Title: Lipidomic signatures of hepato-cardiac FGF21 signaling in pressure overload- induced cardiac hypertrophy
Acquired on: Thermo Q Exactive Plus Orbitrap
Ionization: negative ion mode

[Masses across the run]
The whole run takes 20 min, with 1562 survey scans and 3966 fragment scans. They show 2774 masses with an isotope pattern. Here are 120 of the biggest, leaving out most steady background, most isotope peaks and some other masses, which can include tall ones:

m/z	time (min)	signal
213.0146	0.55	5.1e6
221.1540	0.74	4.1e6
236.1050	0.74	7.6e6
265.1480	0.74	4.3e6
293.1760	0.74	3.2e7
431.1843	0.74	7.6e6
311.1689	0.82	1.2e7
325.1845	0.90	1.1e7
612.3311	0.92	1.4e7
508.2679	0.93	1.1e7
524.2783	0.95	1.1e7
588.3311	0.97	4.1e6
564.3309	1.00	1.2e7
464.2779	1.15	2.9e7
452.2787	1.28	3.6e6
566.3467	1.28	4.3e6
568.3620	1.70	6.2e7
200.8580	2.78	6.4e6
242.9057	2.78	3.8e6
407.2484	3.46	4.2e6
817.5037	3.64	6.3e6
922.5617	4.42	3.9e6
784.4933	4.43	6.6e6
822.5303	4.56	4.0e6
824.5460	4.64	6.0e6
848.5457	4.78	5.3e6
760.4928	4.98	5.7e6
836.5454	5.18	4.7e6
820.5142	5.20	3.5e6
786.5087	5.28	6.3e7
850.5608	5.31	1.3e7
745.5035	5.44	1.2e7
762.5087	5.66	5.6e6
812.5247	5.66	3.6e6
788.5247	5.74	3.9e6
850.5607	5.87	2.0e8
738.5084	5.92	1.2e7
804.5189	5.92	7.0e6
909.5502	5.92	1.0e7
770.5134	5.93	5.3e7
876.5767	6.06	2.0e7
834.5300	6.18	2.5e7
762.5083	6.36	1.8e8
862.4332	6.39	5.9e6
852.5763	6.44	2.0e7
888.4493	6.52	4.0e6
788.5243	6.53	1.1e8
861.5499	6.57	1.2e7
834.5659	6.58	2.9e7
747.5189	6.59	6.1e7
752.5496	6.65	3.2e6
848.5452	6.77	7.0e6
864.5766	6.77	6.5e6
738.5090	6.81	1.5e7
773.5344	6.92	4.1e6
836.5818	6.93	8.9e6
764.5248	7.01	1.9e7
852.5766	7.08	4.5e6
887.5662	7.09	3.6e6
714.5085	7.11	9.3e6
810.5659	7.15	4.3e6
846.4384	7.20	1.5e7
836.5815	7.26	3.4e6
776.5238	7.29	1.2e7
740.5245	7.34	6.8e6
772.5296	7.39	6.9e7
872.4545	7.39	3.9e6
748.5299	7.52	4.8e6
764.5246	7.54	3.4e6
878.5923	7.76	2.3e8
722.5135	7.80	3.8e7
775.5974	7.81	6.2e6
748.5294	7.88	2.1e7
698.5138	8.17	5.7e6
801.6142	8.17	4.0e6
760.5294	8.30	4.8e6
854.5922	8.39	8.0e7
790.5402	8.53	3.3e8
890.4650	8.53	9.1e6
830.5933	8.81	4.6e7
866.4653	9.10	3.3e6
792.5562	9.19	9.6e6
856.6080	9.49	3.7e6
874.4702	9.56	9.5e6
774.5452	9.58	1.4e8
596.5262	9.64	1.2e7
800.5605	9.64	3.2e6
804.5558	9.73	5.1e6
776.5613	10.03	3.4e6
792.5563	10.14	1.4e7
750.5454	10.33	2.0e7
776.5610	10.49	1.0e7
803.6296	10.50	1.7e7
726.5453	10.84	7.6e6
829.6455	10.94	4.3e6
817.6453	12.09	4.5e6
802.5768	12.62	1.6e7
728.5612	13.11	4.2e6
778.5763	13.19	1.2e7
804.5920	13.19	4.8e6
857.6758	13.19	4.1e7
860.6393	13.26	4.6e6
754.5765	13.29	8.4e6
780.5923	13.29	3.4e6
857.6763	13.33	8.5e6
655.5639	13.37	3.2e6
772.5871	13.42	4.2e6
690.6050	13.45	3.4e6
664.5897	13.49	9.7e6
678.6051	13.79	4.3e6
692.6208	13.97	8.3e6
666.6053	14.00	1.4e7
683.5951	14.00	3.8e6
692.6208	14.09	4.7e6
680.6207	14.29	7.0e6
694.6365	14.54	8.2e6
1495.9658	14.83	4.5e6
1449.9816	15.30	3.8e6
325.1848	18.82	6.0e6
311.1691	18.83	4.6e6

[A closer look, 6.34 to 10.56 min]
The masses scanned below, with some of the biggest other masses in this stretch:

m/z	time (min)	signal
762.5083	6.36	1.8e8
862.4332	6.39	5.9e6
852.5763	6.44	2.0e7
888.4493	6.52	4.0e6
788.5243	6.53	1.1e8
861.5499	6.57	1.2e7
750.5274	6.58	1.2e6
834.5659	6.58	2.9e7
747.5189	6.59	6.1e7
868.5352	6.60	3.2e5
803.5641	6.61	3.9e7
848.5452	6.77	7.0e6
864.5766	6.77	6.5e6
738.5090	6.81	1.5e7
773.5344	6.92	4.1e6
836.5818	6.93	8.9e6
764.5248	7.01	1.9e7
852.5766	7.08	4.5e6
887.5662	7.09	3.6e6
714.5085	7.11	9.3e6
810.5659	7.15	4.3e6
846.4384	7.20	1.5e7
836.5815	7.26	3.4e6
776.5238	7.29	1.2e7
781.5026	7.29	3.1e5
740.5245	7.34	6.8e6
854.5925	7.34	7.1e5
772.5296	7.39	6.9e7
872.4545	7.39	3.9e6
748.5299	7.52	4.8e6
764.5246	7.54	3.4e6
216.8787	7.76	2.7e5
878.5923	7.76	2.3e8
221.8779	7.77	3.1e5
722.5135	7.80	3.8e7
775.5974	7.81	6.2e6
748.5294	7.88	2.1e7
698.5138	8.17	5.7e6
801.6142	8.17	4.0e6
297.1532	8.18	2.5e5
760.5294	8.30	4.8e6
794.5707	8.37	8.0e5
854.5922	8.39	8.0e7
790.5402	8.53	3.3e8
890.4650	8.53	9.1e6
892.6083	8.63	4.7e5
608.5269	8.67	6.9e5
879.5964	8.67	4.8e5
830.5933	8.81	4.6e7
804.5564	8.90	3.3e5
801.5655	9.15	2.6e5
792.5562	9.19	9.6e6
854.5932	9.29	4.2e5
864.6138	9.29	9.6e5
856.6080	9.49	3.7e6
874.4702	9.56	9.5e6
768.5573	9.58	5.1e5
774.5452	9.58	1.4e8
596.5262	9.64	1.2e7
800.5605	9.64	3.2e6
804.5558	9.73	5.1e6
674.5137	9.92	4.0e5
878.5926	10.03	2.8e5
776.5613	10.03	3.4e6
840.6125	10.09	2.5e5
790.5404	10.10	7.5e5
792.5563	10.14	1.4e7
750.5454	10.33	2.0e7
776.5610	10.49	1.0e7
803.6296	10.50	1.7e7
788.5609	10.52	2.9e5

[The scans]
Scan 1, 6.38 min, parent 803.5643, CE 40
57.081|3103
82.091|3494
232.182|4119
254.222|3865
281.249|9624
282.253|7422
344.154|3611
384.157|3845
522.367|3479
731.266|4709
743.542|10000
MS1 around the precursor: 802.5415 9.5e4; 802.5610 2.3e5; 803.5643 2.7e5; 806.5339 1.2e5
Ion formula C43H81NO10P-; adduct and structure open. The selected precursor is its M+1 isotope peak.

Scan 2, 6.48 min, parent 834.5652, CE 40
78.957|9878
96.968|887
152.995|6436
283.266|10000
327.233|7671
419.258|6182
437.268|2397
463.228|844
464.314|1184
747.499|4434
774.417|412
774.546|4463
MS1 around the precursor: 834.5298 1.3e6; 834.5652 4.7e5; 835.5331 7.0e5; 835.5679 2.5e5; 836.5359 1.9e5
Ion formula C47H81NO9P-; adduct and structure open. Likely class: Glycerophospholipids. The spectrum may be mixed.
Fragment ions:
  747.499 C46H70NO5P-•
  464.314 C23H47NO6P-
  437.268 C21H42O7P-
  419.258 C28H35O3-
  327.233 C22H31O2-
  152.995 C3H6O5P-

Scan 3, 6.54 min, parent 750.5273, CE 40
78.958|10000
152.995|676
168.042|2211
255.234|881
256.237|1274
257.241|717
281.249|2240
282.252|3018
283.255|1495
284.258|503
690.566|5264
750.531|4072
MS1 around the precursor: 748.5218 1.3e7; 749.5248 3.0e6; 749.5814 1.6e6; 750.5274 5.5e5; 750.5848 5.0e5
Ion formula probably C39H77NO10P-. This scan alone may not settle the call. Some main peaks are unassigned, so the spectrum may be mixed.

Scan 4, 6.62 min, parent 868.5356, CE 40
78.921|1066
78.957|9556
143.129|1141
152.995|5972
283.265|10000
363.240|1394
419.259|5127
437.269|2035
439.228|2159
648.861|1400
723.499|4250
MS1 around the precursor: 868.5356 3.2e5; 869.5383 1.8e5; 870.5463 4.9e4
Ion formula probably C46H79NO12P-.
Fragment ions:
  723.499 C44H70NO5P-•
  439.228 C30H31O3-
  437.269 C28H37O4-
  419.259 C28H35O3-
  283.265 C18H35O2-
  152.995 C3H6O5P-

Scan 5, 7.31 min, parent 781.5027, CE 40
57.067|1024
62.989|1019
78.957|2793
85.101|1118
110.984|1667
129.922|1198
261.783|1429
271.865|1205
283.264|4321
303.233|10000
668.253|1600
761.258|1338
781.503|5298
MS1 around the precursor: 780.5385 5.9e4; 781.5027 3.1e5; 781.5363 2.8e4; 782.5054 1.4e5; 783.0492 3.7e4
Ion formula probably C43H74O10P-.
Fragment ions:
  781.503 C43H74O10P- precursor
  303.233 C20H31O2-
  283.264 C18H35O2-
  110.984 CH4O4P-

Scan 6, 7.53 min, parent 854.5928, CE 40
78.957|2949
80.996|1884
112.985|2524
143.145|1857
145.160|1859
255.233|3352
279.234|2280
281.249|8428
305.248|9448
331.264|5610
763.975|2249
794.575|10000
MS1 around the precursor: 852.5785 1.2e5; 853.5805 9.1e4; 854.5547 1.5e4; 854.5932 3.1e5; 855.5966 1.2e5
Ion formula C47H85NO10P-; adduct and structure open.
Fragment ions:
  331.264 C22H35O2-
  305.248 C20H33O2-
  281.249 C18H33O2-
  255.233 C16H31O2-
  145.160 C9H21O-
  143.145 C9H19O-

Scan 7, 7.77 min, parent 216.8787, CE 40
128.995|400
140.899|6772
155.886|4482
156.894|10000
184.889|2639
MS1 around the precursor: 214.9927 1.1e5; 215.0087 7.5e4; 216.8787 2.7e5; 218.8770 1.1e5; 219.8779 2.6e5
Likely inorganic or metal-containing ion.

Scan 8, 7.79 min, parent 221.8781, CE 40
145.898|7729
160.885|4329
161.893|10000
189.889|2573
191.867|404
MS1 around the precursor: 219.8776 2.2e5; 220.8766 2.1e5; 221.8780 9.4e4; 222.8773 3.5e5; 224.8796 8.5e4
Likely inorganic or metal-containing ion.

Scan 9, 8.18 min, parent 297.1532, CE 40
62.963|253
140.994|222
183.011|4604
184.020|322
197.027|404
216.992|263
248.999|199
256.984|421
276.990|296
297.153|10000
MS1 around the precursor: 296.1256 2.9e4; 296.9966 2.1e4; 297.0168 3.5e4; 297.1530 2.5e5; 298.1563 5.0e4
Tentative formulas, best first: C16H25O3S-, score 0.39.

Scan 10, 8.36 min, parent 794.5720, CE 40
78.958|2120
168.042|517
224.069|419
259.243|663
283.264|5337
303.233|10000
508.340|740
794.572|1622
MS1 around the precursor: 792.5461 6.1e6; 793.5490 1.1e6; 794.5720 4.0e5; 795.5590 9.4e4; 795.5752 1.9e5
C45H81NO8P-; most likely C45H82NO8P as [M-H]-. No structure assigned. Likely class: Glycerophospholipids.
Fragment ions:
  794.572 C45H81NO8P- precursor
  508.340 C25H51NO7P-
  303.233 C20H31O2-
  283.264 C18H35O2-
  259.243 C19H31-
  224.069 C7H15NO5P-
  168.042 C4H11NO4P-

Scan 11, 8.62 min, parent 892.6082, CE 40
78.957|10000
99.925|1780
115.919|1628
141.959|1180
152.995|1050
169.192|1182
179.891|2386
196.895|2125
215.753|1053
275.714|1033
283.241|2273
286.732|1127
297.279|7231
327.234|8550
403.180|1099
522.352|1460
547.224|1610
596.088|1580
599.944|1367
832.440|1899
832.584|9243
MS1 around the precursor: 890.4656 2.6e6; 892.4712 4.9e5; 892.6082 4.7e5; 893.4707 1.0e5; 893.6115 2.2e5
Ion formula C50H87NO10P-; adduct and structure open. This scan alone may not settle the call. The spectrum may be mixed.

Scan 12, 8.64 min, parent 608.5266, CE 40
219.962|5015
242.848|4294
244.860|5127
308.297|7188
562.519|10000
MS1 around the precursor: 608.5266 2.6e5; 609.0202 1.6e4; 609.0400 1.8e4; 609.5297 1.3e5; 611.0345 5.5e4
Ion formula C37H70NO5-; adduct and structure open.

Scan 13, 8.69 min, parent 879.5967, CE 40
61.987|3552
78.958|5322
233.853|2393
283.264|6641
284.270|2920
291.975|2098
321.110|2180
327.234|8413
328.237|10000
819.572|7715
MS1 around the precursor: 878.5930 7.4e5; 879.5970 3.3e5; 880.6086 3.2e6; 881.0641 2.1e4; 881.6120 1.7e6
Ion formula probably C49H85NO10P-. The selected precursor is its M+1 isotope peak.

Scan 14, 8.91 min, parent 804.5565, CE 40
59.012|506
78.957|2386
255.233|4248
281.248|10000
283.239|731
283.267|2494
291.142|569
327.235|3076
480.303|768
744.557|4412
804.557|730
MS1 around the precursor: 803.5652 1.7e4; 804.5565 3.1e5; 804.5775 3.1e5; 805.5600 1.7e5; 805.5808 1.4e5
Ion formula probably C46H79NO8P-. This spectrum alone may not be enough to confirm it.
Fragment ions:
  804.557 C46H79NO8P- precursor
  281.248 C18H33O2-
  255.233 C16H31O2-

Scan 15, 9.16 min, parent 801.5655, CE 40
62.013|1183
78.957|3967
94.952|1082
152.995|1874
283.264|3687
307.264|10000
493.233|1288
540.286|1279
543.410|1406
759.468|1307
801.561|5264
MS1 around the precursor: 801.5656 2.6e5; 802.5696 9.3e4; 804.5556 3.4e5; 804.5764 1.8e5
Fragments are those of a phosphatidylglycerol (or its isomer BMP). Mass fits PG 18:0_20:2, C44H83O10P, as [M-H]-.
Fragment ions:
  801.561 C44H82O10P- precursor
  307.264 C20H35O2-
  283.264 C18H35O2-
  152.995 C3H6O5P-

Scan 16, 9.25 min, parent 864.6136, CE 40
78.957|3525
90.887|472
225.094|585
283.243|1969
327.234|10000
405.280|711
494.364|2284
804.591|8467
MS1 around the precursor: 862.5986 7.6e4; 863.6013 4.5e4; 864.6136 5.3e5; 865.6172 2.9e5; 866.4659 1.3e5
[M+HCOO]- of PC O-40:6, C48H86NO7P.
Fragment ions:
  804.591 C47H83NO7P- (C2H4O2 lost)
  494.364 C32H48NO3-
  405.280 C28H37O2-
  327.234 C22H31O2-
  283.243 C21H31-

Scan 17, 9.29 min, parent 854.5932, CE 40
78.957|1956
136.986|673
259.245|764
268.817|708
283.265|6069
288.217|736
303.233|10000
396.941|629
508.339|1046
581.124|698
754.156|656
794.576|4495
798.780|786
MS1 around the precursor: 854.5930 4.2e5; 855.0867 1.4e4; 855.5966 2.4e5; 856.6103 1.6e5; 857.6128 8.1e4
[M+HCOO]- of PC 38:4, C46H84NO8P.
Fragment ions:
  508.339 C25H51NO7P-
  303.233 C20H31O2-
  288.217 C15H30NO4-
  283.265 C18H35O2-

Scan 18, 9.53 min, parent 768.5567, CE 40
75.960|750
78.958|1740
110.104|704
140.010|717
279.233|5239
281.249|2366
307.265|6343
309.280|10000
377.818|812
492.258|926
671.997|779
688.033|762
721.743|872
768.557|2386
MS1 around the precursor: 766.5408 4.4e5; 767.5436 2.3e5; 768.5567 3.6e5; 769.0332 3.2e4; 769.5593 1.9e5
Level 3: PE 38:3 | C43H80NO8P | [M-H]-. Sum composition; the individual chains are not resolved.
Fragment ions:
  768.557 C43H79NO8P- precursor
  309.280 C20H37O2-
  307.265 C20H35O2-
  281.249 C18H33O2-
  279.233 C18H31O2-

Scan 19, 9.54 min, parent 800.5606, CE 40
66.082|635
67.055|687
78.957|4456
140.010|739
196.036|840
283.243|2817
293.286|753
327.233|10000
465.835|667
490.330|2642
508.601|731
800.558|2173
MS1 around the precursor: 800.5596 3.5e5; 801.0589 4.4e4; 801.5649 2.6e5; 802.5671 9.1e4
C47H79NO7P-; most likely C47H80NO7P as [M-H]-. No structure assigned.
Fragment ions:
  800.558 C47H79NO7P- precursor
  490.330 C25H49NO6P-
  327.233 C22H31O2-
  283.243 C21H31-
  67.055 C5H7-

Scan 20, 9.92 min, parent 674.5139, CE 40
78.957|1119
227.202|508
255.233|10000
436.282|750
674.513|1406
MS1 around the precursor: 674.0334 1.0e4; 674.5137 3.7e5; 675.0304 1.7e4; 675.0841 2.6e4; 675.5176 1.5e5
C37H73NO7P-; most likely C37H74NO7P as [M-H]-. No structure assigned. Likely class: Glycerophospholipids.
Fragment ions:
  674.513 C37H73NO7P- precursor
  436.282 C21H43NO6P-
  255.233 C16H31O2-
  227.202 C14H27O2-

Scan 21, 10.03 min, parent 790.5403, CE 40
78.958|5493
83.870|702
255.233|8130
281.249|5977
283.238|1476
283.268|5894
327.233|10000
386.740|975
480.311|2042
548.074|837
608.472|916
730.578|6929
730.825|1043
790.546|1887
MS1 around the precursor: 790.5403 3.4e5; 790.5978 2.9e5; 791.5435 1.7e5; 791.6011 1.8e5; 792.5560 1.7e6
C45H77NO8P-; most likely C45H78NO8P as [M-H]-. No structure assigned. Likely class: Glycerophospholipids.
Fragment ions:
  790.546 C45H77NO8P- precursor
  480.311 C30H42NO4-
  327.233 C22H31O2-
  281.249 C18H33O2-
  255.233 C16H31O2-

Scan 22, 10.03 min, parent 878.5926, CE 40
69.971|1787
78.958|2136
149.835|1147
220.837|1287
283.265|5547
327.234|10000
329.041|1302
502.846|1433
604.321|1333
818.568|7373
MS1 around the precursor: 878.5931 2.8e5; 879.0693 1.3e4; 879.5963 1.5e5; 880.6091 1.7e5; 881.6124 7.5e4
The fragments point to phosphatidylcholine: PC 18:0_22:6, C48H84NO8P, [M+HCOO]-.
Fragment ions:
  818.568 C47H81NO8P- (C2H4O2 lost)
  283.265 C18H35O2-

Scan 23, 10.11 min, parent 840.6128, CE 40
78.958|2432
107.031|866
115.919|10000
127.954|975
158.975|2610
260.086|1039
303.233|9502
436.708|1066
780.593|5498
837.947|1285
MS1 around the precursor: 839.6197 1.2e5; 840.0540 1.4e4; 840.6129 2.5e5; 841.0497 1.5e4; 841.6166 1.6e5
Ion formula C47H87NO9P-; adduct and structure open.

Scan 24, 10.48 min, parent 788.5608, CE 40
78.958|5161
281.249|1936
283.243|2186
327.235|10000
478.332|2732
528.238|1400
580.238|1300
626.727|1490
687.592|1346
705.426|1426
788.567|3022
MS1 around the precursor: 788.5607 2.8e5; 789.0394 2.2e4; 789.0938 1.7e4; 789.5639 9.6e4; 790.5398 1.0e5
Ion formula probably C46H79NO7P-. This spectrum alone may not be enough to confirm it.

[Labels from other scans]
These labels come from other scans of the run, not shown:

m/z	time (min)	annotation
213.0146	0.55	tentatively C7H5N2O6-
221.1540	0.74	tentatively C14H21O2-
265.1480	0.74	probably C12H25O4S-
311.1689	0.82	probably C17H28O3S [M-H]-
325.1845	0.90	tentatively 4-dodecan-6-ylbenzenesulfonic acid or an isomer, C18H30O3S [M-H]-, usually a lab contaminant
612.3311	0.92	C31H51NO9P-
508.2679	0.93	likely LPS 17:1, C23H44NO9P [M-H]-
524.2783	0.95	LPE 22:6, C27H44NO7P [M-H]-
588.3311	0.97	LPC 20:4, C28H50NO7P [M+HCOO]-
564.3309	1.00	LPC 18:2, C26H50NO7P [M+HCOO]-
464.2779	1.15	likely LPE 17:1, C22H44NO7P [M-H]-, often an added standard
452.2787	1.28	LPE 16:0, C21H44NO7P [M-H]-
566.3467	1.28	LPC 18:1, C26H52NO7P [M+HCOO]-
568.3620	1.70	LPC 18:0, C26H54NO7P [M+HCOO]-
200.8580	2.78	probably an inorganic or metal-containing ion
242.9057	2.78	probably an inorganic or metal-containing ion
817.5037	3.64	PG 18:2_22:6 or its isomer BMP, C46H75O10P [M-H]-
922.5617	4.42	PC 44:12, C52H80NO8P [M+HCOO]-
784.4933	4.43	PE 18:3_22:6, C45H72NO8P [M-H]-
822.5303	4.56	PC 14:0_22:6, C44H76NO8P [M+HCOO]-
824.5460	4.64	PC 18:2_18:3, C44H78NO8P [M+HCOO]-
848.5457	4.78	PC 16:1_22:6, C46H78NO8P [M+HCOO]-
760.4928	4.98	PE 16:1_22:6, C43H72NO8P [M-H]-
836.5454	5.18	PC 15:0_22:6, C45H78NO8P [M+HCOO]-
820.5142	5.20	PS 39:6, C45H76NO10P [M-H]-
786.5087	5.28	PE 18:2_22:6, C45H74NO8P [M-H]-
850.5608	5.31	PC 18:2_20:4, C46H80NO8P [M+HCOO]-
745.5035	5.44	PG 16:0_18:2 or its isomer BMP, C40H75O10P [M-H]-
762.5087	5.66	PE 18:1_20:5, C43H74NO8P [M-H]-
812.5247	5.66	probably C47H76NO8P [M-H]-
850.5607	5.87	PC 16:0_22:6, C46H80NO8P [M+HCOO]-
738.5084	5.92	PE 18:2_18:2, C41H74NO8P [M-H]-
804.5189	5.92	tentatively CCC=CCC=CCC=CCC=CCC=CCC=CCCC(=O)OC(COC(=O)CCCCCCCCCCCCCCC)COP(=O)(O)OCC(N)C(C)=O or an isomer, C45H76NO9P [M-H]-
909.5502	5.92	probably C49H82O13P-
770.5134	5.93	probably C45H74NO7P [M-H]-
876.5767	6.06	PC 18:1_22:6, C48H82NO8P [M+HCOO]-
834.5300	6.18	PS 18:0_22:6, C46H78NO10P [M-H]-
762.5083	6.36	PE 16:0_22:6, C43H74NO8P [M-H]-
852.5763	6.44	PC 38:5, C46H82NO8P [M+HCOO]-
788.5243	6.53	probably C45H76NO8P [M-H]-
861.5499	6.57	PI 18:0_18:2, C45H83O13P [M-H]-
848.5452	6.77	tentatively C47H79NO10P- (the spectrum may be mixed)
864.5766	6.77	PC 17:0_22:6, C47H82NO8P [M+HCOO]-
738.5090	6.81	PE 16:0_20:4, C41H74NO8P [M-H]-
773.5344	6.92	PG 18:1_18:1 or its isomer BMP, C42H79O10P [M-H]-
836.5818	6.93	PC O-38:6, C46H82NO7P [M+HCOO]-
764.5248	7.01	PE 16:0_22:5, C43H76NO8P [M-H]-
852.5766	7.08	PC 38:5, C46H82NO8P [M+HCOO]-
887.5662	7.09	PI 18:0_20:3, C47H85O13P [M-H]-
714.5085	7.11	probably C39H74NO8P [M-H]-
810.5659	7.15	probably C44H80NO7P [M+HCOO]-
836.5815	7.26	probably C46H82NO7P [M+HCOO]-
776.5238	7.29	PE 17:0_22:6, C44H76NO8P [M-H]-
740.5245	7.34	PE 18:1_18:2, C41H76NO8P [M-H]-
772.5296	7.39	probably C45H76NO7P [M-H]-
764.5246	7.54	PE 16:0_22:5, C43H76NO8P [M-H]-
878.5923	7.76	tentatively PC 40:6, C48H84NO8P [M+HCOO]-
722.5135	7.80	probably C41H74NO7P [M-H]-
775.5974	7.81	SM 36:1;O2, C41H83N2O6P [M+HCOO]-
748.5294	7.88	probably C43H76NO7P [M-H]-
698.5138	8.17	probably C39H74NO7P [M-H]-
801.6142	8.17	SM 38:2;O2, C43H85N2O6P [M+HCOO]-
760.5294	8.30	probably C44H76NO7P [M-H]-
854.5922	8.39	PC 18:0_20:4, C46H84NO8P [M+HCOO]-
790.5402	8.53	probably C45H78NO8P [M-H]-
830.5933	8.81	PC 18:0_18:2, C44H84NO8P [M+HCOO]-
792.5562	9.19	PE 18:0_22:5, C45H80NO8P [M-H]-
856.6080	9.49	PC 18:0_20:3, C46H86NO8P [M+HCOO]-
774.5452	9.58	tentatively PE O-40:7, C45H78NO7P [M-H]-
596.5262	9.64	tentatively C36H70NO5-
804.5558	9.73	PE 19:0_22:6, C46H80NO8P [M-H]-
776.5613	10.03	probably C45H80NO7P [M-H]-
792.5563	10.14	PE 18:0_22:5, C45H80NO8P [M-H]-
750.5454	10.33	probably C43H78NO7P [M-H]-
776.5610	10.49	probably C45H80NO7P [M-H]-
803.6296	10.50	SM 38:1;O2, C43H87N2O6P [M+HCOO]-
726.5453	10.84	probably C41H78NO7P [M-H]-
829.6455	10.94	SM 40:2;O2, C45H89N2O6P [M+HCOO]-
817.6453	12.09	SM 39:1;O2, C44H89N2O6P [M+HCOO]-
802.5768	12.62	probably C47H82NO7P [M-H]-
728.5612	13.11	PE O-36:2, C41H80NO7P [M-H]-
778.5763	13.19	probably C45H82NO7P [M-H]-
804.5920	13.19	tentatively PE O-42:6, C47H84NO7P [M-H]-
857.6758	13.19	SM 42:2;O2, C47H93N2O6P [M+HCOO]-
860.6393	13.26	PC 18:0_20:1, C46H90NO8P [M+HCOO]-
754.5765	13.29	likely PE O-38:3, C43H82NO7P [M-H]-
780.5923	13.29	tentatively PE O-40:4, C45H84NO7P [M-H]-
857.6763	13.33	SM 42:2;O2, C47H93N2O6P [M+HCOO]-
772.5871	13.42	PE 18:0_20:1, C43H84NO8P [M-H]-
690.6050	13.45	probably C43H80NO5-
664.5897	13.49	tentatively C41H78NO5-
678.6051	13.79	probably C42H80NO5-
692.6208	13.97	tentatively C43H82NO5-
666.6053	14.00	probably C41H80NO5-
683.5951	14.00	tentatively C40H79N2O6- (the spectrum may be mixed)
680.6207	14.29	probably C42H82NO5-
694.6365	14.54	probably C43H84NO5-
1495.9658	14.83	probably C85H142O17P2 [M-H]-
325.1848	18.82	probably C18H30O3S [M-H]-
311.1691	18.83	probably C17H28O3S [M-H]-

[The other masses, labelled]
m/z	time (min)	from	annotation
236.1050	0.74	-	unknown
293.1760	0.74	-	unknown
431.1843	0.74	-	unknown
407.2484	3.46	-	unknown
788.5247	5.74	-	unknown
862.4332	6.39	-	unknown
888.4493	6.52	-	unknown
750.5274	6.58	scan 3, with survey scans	probably an isotope peak of 747.5189, and not the ion that its scan alone suggests
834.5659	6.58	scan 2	C47H81NO9P- (the spectrum may be mixed)
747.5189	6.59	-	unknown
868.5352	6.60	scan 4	tentatively C46H79NO12P-
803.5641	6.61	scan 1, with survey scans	probably an isotope peak of 802.5611
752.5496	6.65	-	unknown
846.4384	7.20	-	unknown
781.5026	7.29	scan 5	tentatively C43H74O10P-
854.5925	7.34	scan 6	C47H85NO10P-
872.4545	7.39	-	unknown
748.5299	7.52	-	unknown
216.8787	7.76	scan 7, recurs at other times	probably an inorganic or metal-containing ion (perhaps background, or a peak's tail)
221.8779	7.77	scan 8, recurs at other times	probably an inorganic or metal-containing ion (perhaps background, or a peak's tail)
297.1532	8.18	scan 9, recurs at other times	unknown (perhaps background, or a peak's tail)
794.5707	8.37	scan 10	probably C45H82NO8P [M-H]-
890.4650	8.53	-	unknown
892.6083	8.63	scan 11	probably C50H87NO10P- (the spectrum may be mixed)
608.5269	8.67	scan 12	probably C37H70NO5-
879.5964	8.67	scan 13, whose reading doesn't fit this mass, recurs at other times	unknown (perhaps background, or a peak's tail)
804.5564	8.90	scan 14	tentatively C46H79NO8P-
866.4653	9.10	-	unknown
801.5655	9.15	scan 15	PG 18:0_20:2 or its isomer BMP, C44H83O10P [M-H]-
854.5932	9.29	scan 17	PC 38:4, C46H84NO8P [M+HCOO]-
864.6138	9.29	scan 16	PC O-40:6, C48H86NO7P [M+HCOO]-
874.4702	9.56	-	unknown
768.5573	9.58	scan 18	PE 38:3, C43H80NO8P [M-H]-
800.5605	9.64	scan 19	probably C47H80NO7P [M-H]-
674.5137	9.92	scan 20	probably C37H74NO7P [M-H]-
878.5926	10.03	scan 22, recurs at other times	PC 18:0_22:6, C48H84NO8P [M+HCOO]- (perhaps background, or a peak's tail)
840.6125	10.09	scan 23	probably C47H87NO9P-
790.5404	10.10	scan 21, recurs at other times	probably C45H78NO8P [M-H]- (perhaps background, or a peak's tail)
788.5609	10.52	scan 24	tentatively C46H79NO7P-
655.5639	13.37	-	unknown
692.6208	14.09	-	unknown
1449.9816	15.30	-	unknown